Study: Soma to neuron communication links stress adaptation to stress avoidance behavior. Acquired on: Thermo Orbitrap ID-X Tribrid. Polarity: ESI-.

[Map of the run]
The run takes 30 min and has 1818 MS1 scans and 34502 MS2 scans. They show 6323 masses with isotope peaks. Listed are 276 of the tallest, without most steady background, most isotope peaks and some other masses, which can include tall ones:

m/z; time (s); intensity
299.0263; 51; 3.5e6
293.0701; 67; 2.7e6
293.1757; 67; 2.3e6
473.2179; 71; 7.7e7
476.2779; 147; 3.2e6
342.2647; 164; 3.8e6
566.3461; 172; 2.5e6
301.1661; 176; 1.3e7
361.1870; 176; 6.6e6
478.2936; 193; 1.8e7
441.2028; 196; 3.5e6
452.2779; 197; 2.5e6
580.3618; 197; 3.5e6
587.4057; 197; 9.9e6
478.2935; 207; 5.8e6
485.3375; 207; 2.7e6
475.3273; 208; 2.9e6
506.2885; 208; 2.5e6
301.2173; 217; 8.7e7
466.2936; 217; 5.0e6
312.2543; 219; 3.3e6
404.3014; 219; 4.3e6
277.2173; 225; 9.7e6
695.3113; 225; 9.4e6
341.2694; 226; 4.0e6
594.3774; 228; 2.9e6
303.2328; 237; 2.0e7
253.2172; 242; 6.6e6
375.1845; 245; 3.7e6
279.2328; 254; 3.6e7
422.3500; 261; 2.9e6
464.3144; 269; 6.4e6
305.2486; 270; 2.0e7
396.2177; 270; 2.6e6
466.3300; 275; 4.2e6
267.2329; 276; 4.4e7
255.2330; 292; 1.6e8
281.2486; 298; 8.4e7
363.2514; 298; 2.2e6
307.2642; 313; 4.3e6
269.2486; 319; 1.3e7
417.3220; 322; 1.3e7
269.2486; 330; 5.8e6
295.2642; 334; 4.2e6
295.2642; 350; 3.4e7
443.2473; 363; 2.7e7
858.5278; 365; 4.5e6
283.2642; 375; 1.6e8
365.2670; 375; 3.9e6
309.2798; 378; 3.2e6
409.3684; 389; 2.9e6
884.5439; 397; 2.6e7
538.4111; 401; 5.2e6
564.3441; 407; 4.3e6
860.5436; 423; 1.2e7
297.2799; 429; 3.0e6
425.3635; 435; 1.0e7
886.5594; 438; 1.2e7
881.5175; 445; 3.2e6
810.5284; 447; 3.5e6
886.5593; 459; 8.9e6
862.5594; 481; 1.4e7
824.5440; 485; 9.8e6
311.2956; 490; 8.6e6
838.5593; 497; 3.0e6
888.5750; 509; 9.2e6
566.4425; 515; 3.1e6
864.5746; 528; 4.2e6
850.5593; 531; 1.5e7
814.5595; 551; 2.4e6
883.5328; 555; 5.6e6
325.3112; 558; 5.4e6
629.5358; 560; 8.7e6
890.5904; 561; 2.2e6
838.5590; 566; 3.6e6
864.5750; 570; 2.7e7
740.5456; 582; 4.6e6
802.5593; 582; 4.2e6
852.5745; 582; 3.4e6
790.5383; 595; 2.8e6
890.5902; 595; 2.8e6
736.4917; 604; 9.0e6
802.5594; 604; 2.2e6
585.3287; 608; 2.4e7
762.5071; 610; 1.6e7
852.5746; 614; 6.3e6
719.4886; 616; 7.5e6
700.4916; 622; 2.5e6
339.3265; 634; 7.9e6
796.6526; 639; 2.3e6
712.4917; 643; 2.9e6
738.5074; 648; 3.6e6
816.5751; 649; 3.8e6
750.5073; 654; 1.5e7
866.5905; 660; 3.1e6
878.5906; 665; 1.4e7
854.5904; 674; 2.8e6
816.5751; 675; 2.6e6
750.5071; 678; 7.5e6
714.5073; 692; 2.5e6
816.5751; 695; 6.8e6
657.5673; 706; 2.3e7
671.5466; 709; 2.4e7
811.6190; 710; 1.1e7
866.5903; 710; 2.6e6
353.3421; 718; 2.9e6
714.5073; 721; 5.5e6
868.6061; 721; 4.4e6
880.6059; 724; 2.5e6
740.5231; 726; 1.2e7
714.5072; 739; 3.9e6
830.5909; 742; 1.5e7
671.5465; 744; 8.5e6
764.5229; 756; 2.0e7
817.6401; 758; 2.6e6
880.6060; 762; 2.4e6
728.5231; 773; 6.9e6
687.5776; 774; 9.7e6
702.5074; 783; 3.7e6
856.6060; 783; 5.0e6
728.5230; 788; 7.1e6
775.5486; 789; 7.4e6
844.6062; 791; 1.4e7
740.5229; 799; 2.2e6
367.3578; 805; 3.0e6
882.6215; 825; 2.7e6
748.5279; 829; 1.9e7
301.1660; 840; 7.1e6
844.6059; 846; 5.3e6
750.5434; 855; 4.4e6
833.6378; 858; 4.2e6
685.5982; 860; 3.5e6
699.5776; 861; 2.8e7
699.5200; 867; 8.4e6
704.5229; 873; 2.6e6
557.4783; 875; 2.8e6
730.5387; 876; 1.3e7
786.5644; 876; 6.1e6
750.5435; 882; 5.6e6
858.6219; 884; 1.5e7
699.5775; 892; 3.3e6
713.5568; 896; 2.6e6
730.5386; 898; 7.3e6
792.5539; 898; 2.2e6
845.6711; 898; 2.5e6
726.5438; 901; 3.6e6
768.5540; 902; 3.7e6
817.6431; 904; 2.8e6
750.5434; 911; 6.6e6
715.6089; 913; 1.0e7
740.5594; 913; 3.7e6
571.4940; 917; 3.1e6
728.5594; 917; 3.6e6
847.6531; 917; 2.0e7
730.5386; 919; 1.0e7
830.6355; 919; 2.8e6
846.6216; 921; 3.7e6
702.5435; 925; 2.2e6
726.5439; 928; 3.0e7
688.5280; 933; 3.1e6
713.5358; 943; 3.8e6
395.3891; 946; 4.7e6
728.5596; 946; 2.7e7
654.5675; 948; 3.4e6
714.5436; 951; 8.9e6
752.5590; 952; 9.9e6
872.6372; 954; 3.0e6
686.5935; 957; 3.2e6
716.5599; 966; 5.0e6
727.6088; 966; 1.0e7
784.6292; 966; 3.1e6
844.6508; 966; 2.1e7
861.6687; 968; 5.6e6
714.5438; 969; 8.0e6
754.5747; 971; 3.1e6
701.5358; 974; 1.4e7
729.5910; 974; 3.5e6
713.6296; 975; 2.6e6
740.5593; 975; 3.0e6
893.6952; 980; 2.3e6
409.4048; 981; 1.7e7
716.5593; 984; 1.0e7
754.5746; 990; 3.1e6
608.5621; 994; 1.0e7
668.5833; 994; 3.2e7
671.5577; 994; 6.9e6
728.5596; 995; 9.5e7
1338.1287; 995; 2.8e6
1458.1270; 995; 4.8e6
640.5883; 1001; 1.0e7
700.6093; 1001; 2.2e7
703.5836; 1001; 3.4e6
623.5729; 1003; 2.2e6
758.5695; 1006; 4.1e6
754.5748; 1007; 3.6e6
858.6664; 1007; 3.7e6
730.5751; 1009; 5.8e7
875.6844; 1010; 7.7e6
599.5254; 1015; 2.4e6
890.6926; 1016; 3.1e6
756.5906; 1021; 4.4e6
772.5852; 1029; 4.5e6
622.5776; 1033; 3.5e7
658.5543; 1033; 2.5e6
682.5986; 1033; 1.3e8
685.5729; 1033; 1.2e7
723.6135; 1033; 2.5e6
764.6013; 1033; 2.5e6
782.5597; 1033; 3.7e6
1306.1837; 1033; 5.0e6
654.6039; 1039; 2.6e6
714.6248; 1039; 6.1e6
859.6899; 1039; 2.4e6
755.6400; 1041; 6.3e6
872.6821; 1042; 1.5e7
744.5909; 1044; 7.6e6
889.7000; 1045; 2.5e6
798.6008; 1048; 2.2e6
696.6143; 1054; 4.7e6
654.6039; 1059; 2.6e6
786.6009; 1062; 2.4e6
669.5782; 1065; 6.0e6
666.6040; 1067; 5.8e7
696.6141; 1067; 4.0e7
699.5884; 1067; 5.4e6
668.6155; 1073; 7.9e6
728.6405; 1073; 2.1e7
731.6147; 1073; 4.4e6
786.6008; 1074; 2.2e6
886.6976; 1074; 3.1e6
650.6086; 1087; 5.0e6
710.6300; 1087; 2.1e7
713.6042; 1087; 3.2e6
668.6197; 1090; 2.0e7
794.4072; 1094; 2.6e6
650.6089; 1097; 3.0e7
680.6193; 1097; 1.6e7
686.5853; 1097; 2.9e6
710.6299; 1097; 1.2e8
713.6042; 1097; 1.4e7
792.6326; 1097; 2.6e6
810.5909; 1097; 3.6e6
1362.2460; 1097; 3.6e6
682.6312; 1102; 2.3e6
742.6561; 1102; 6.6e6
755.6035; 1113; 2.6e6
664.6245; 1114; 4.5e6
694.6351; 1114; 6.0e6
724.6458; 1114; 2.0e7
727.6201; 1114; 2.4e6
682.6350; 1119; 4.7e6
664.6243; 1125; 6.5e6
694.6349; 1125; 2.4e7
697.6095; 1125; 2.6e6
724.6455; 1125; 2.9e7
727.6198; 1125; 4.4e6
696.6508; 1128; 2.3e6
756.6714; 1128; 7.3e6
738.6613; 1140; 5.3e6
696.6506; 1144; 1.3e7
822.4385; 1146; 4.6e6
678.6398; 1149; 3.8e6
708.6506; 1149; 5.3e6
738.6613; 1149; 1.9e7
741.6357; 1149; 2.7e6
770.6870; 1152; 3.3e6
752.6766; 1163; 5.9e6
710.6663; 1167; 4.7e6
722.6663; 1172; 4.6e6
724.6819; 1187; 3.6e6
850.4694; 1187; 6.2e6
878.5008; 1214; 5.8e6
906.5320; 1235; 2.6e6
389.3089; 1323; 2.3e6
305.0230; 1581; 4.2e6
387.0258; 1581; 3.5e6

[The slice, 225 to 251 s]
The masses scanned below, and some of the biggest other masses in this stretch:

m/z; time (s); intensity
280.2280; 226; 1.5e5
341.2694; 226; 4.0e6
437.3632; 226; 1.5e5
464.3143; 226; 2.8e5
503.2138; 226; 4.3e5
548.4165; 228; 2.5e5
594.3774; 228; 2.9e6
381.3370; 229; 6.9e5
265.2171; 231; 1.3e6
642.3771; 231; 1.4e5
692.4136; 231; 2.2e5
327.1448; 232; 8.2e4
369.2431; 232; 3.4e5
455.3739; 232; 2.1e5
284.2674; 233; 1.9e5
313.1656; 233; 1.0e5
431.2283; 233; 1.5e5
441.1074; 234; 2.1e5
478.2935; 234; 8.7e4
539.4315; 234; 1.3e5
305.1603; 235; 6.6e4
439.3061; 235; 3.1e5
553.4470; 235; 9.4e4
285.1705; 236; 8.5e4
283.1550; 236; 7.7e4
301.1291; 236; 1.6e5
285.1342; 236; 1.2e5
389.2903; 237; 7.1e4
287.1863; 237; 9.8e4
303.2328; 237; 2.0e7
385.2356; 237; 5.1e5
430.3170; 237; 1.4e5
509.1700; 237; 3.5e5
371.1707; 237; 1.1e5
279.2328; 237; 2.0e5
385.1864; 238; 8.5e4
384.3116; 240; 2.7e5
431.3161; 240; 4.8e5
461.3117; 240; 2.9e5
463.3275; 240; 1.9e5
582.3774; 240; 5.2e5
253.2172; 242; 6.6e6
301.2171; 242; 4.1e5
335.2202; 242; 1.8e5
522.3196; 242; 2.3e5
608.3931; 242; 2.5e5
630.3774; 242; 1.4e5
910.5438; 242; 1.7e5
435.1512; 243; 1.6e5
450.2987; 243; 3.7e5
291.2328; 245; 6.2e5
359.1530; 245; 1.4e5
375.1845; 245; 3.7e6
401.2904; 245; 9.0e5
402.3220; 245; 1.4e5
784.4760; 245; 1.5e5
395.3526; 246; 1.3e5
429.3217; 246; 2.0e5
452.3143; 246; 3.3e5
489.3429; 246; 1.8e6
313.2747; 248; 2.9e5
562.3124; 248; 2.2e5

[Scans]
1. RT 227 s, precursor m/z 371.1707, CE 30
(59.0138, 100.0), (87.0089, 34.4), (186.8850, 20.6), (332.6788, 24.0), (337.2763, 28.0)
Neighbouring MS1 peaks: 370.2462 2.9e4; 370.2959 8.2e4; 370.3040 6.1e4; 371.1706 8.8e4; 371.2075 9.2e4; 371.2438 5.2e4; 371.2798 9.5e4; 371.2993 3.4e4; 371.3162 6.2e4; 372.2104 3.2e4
Composition C18H27O8-; not identified further.
Fragment ions: 59.0138: C2H3O2-; 87.0089: C3H3O3-

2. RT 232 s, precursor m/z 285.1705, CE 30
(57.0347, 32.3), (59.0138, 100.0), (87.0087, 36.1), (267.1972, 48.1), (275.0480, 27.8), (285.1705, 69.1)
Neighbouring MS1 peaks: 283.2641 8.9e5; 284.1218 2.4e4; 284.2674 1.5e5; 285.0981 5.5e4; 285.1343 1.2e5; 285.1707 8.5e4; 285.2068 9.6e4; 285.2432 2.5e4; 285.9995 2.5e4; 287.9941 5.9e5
Composition C15H25O5-; not identified further.
Fragment ions: 57.0347: C3H5O-; 59.0138: C2H3O2-; 87.0087: C3H3O3- loss of C12H22O2; 285.1705: precursor

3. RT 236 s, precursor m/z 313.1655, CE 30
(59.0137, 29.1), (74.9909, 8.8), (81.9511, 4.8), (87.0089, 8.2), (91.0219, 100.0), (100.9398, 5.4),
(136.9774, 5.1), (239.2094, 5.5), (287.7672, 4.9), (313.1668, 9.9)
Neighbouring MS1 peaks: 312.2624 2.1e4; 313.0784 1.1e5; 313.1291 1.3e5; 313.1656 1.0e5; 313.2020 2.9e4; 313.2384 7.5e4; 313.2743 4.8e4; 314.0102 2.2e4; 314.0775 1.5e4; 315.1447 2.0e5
Best ion formula, uncertain: C16H25O6-. This scan alone may not settle the call. Much of the strong signal is not assigned to this ion. The spectrum may be mixed.

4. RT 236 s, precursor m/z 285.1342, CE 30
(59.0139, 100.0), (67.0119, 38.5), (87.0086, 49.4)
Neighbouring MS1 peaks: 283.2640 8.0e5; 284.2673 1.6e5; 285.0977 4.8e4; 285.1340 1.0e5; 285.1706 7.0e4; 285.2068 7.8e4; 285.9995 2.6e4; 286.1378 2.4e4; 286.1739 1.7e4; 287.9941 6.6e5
Likely formula C14H22O6 ([M-H]-, ion C14H21O6-). The spectrum may be mixed.
Fragment ions: 59.0139: C2H3O2-; 87.0086: C3H3O3- loss of C11H18O3

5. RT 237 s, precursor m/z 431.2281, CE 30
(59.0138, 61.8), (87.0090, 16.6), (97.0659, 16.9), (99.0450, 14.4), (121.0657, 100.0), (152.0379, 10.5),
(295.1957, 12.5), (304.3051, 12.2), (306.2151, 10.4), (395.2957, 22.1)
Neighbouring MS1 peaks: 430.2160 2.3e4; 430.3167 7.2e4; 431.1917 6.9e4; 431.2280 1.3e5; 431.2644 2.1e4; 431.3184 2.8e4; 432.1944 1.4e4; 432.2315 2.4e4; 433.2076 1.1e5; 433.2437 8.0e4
Composition C21H35O9-; not identified further. This scan alone may not settle the call.
Fragment ions: 59.0138: C2H3O2-; 87.0090: C3H3O3-; 97.0659: C6H9O-; 99.0450: C5H7O2-; 121.0657: C8H9O-

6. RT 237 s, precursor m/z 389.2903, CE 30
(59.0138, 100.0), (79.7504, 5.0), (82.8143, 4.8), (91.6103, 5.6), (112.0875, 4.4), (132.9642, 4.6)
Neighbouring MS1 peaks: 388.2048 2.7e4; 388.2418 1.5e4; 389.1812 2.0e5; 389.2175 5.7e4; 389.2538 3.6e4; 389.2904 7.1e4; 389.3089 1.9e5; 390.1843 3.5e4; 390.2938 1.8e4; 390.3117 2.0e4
Composition C21H41O6-; not identified further. The spectrum may be mixed.
Fragment ions: 59.0138: C2H3O2-

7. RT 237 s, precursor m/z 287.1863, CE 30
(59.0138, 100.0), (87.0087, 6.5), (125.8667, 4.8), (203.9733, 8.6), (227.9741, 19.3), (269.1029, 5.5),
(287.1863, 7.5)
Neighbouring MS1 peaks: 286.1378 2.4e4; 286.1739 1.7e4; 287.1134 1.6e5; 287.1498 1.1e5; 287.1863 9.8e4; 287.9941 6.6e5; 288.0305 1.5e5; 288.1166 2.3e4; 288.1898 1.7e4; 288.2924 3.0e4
Best ion formula, uncertain: C15H27O5-. This scan alone may not settle the call. The spectrum may be mixed.
Fragment ions: 59.0138: C2H3O2-; 87.0087: C3H3O3-; 287.1863: precursor

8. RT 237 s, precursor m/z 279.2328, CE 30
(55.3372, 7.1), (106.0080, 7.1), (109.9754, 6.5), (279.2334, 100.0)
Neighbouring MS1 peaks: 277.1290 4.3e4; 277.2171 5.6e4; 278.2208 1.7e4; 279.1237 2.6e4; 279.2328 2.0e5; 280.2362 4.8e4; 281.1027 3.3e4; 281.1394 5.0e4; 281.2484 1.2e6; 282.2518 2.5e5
Best ion formula, uncertain: C18H31O2-. This scan alone may not settle the call.

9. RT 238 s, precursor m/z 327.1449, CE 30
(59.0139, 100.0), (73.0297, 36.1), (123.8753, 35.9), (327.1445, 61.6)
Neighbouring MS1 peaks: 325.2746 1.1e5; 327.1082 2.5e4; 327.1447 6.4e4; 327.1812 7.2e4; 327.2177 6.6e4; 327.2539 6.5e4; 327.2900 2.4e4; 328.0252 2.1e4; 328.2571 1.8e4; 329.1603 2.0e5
Best ion formula, uncertain: C16H23O7-. The spectrum may be mixed.
Fragment ions: 59.0139: C2H3O2-; 73.0297: C3H5O2-; 327.1445: precursor

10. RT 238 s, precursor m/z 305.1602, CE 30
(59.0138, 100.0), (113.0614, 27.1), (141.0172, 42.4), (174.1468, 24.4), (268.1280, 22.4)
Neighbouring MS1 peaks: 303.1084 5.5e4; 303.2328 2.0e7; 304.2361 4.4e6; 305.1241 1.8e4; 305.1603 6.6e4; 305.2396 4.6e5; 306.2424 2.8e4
Best ion formula, uncertain: C14H25O7-. The spectrum may be mixed.
Fragment ions: 59.0138: C2H3O2-; 113.0614: C6H9O2- loss of C8H16O5

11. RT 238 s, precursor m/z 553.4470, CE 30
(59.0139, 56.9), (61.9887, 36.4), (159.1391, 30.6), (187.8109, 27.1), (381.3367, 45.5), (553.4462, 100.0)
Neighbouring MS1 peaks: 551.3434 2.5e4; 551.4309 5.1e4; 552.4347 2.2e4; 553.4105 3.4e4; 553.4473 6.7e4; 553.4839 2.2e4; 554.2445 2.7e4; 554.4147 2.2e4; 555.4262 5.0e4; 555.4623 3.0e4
Best ion formula, uncertain: C33H61O6-. This scan alone may not settle the call. The spectrum may be mixed.
Fragment ions: 59.0139: C2H3O2-; 159.1391: C9H19O2-; 381.3367: C24H45O3- loss of C9H16O3; 553.4462: precursor

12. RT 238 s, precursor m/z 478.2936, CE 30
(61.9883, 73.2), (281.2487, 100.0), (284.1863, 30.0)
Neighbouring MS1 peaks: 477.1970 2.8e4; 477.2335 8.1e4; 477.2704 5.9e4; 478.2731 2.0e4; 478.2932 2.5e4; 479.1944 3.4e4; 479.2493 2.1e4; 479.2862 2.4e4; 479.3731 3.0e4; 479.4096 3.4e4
Best ion formula, uncertain: C23H45NO7P-.
Fragment ions: 281.2487: C18H33O2- loss of C5H12NO5P; 284.1863: C15H26NO4- loss of C8H19O3P

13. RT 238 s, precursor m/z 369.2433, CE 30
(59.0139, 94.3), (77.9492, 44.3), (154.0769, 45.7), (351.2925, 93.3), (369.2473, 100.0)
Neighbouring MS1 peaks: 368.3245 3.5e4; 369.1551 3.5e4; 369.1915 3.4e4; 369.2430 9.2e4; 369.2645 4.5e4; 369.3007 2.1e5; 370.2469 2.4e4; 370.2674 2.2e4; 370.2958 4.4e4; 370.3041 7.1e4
Best ion formula, uncertain: C24H33O3-. This scan alone may not settle the call. The spectrum may be mixed.

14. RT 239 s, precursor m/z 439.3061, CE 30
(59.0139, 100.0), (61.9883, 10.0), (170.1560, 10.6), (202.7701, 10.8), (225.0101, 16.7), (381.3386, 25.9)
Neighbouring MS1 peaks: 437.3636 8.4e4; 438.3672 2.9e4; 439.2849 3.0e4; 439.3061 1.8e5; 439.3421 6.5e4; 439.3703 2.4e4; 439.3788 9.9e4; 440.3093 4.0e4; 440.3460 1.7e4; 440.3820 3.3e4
Best ion formula, uncertain: C25H43O6-. This scan alone may not settle the call. The spectrum may be mixed.
Fragment ions: 59.0139: C2H3O2-

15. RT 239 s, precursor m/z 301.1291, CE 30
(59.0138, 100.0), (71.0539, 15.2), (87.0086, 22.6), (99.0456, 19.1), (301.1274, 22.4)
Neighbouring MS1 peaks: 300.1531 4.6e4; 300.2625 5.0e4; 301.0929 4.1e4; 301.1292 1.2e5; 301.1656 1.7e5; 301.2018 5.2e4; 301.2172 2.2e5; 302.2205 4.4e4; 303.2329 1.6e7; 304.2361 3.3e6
Best ion formula, uncertain: C14H21O7-. The spectrum may be mixed.
Fragment ions: 59.0138: C2H3O2-; 87.0086: C3H3O3-; 99.0456: C5H7O2-; 301.1274: precursor

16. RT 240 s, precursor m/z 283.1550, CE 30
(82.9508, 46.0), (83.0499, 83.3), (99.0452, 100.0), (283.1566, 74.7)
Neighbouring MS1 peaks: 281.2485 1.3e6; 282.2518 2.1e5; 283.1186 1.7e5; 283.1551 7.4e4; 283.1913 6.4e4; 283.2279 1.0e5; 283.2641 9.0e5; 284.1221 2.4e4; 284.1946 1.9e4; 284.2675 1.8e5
Likely formula C15H24O5 ([M-H]-, ion C15H23O5-). The spectrum may be mixed.
Fragment ions: 83.0499: C5H7O-; 99.0452: C5H7O2- loss of C10H16O3; 283.1566: precursor

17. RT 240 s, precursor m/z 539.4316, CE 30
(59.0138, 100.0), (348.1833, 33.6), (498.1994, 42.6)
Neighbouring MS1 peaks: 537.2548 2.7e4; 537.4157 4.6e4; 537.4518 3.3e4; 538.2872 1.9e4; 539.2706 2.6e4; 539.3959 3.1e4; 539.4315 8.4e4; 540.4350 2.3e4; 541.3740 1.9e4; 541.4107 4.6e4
Best ion formula, uncertain: C32H59O6-. This scan alone may not settle the call.
Fragment ions: 59.0138: C2H3O2-

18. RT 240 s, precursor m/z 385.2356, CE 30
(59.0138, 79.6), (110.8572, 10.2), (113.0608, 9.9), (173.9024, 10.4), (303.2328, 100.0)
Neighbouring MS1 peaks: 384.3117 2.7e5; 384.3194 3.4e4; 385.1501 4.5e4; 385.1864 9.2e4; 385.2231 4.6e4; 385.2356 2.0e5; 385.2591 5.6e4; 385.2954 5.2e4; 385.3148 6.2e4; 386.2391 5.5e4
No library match. Formula: undetermined. The spectrum may be mixed.

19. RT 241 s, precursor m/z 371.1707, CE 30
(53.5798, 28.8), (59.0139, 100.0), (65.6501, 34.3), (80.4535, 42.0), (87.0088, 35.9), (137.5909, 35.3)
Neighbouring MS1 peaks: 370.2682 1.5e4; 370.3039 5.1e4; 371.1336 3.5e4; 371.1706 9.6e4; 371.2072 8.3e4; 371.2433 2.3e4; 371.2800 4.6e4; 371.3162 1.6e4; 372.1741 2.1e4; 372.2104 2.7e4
Composition C18H27O8-; not identified further. The spectrum may be mixed.

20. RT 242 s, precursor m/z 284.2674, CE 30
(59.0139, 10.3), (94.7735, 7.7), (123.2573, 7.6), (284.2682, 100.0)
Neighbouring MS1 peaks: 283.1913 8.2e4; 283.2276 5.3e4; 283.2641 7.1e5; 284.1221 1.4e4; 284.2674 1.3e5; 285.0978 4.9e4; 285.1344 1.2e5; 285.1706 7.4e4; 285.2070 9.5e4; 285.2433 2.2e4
Best ion formula, uncertain: C18H35O2-. The selected precursor is its M+1 isotope peak.

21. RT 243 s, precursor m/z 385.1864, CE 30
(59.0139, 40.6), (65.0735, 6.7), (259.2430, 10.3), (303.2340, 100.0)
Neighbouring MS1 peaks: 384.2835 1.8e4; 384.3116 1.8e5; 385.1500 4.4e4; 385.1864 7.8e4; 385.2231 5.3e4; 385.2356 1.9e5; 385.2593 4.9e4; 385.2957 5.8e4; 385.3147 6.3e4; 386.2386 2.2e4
Composition C19H29O8-; not identified further. Another ion of the same compound would help confirm this. Much of the strong signal is not assigned to this ion. The spectrum may be mixed.

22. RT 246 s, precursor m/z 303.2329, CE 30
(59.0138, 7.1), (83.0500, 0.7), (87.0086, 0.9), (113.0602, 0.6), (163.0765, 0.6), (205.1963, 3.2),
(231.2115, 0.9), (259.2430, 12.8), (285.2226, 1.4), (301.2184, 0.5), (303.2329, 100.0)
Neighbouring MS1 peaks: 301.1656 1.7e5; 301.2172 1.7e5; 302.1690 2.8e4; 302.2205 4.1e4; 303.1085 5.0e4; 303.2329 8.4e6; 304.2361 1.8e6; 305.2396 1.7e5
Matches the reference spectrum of FA 20:4: C20H32O2, ion [M-H]-. The chain is known only by its carbons and double bonds.
Fragment ions: 59.0138: C2H3O2-; 83.0500: C5H7O-; 163.0765: C10H11O2- loss of C10H20; 205.1963: C15H25- loss of C5H6O2; 231.2115: C17H27- loss of C3H4O2; 259.2430: C19H31- loss of CO2; 285.2226: C20H29O- loss of H2O; 303.2329: precursor

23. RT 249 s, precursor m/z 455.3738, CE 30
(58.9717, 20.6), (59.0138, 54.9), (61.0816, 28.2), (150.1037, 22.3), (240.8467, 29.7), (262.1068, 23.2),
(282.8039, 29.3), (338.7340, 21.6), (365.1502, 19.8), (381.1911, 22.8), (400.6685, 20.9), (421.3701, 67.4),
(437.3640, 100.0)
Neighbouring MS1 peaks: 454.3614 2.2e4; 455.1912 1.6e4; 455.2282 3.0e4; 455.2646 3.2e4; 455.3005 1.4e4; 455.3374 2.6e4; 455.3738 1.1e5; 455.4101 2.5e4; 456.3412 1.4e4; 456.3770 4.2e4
Best ion formula, uncertain: C27H51O5-. The spectrum may be mixed.

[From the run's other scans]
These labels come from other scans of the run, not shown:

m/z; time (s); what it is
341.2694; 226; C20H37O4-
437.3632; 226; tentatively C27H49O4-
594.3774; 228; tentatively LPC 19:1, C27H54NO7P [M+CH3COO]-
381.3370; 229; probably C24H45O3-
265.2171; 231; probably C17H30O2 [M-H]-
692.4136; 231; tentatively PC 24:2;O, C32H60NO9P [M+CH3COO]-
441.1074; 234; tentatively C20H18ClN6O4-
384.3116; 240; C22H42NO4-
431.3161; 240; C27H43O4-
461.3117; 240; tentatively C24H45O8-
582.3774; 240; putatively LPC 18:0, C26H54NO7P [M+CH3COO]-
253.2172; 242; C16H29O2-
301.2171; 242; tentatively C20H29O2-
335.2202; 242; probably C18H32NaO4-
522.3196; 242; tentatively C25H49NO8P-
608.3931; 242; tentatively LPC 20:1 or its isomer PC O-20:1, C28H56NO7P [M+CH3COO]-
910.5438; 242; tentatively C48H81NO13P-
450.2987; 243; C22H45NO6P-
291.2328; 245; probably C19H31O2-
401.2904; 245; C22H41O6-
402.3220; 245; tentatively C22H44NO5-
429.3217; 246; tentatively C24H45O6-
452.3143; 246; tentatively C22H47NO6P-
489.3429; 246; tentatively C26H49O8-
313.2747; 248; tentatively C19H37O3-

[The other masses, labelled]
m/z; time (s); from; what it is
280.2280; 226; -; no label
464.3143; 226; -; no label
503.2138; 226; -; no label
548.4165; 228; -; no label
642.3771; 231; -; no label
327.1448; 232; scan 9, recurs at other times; tentatively C16H23O7- (the spectrum may be mixed) (perhaps background, or a peak's tail)
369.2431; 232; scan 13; tentatively C24H33O3- (the spectrum may be mixed)
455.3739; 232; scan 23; tentatively C27H51O5- (the spectrum may be mixed)
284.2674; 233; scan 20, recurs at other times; perhaps an isotope peak of C18H35O2- (perhaps background, or a peak's tail)
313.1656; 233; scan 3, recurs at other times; tentatively C16H25O6- (the spectrum may be mixed) (perhaps background, or a peak's tail)
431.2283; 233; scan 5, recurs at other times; probably C21H35O9- (perhaps background, or a peak's tail)
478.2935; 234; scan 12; tentatively C23H45NO7P-
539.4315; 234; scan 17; tentatively C32H59O6-
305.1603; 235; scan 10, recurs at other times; tentatively C14H25O7- (the spectrum may be mixed) (perhaps background, or a peak's tail)
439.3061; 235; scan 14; tentatively C25H43O6- (the spectrum may be mixed)
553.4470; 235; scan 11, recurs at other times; tentatively C33H61O6- (the spectrum may be mixed) (perhaps background, or a peak's tail)
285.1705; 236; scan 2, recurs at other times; C15H25O5- (perhaps background, or a peak's tail)
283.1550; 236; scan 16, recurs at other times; probably C15H24O5 [M-H]- (the spectrum may be mixed) (perhaps background, or a peak's tail)
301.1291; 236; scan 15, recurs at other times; tentatively C14H21O7- (the spectrum may be mixed) (perhaps background, or a peak's tail)
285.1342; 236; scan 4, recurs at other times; probably C14H22O6 [M-H]- (the spectrum may be mixed) (perhaps background, or a peak's tail)
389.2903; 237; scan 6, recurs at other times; C21H41O6- (the spectrum may be mixed) (perhaps background, or a peak's tail)
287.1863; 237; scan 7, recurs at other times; tentatively C15H27O5- (the spectrum may be mixed) (perhaps background, or a peak's tail)
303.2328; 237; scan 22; putatively FA 20:4, C20H32O2 [M-H]-
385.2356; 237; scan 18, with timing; probably [M-H+CH3COONa]- of the molecule that gives 303.2328 (putatively FA 20:4)
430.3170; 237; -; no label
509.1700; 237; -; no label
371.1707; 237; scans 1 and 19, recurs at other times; C18H27O8- (perhaps background, or a peak's tail)
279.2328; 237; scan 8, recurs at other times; tentatively C18H31O2- (perhaps background, or a peak's tail)
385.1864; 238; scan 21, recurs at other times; probably C19H29O8- (the spectrum may be mixed) (perhaps background, or a peak's tail)
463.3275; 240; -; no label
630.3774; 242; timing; probably [M-H+CH3COONa]- of the molecule that gives 608.3931 (tentatively LPC 20:1 or its isomer PC O-20:1)
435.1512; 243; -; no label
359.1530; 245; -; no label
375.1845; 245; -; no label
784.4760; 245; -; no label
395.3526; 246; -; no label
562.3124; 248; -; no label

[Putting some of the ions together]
- At 237 s, 2 masses probably come from one molecule, putatively FA 20:4 (C20H32O2): 303.2328 [M-H]- and 385.2356 [M-H+CH3COONa]-.
- At 242 s, 2 masses probably come from one molecule, tentatively LPC 20:1 or its isomer PC O-20:1 (C28H56NO7P): 608.3931 [M+CH3COO]- and 630.3774 [M-H+CH3COONa]-.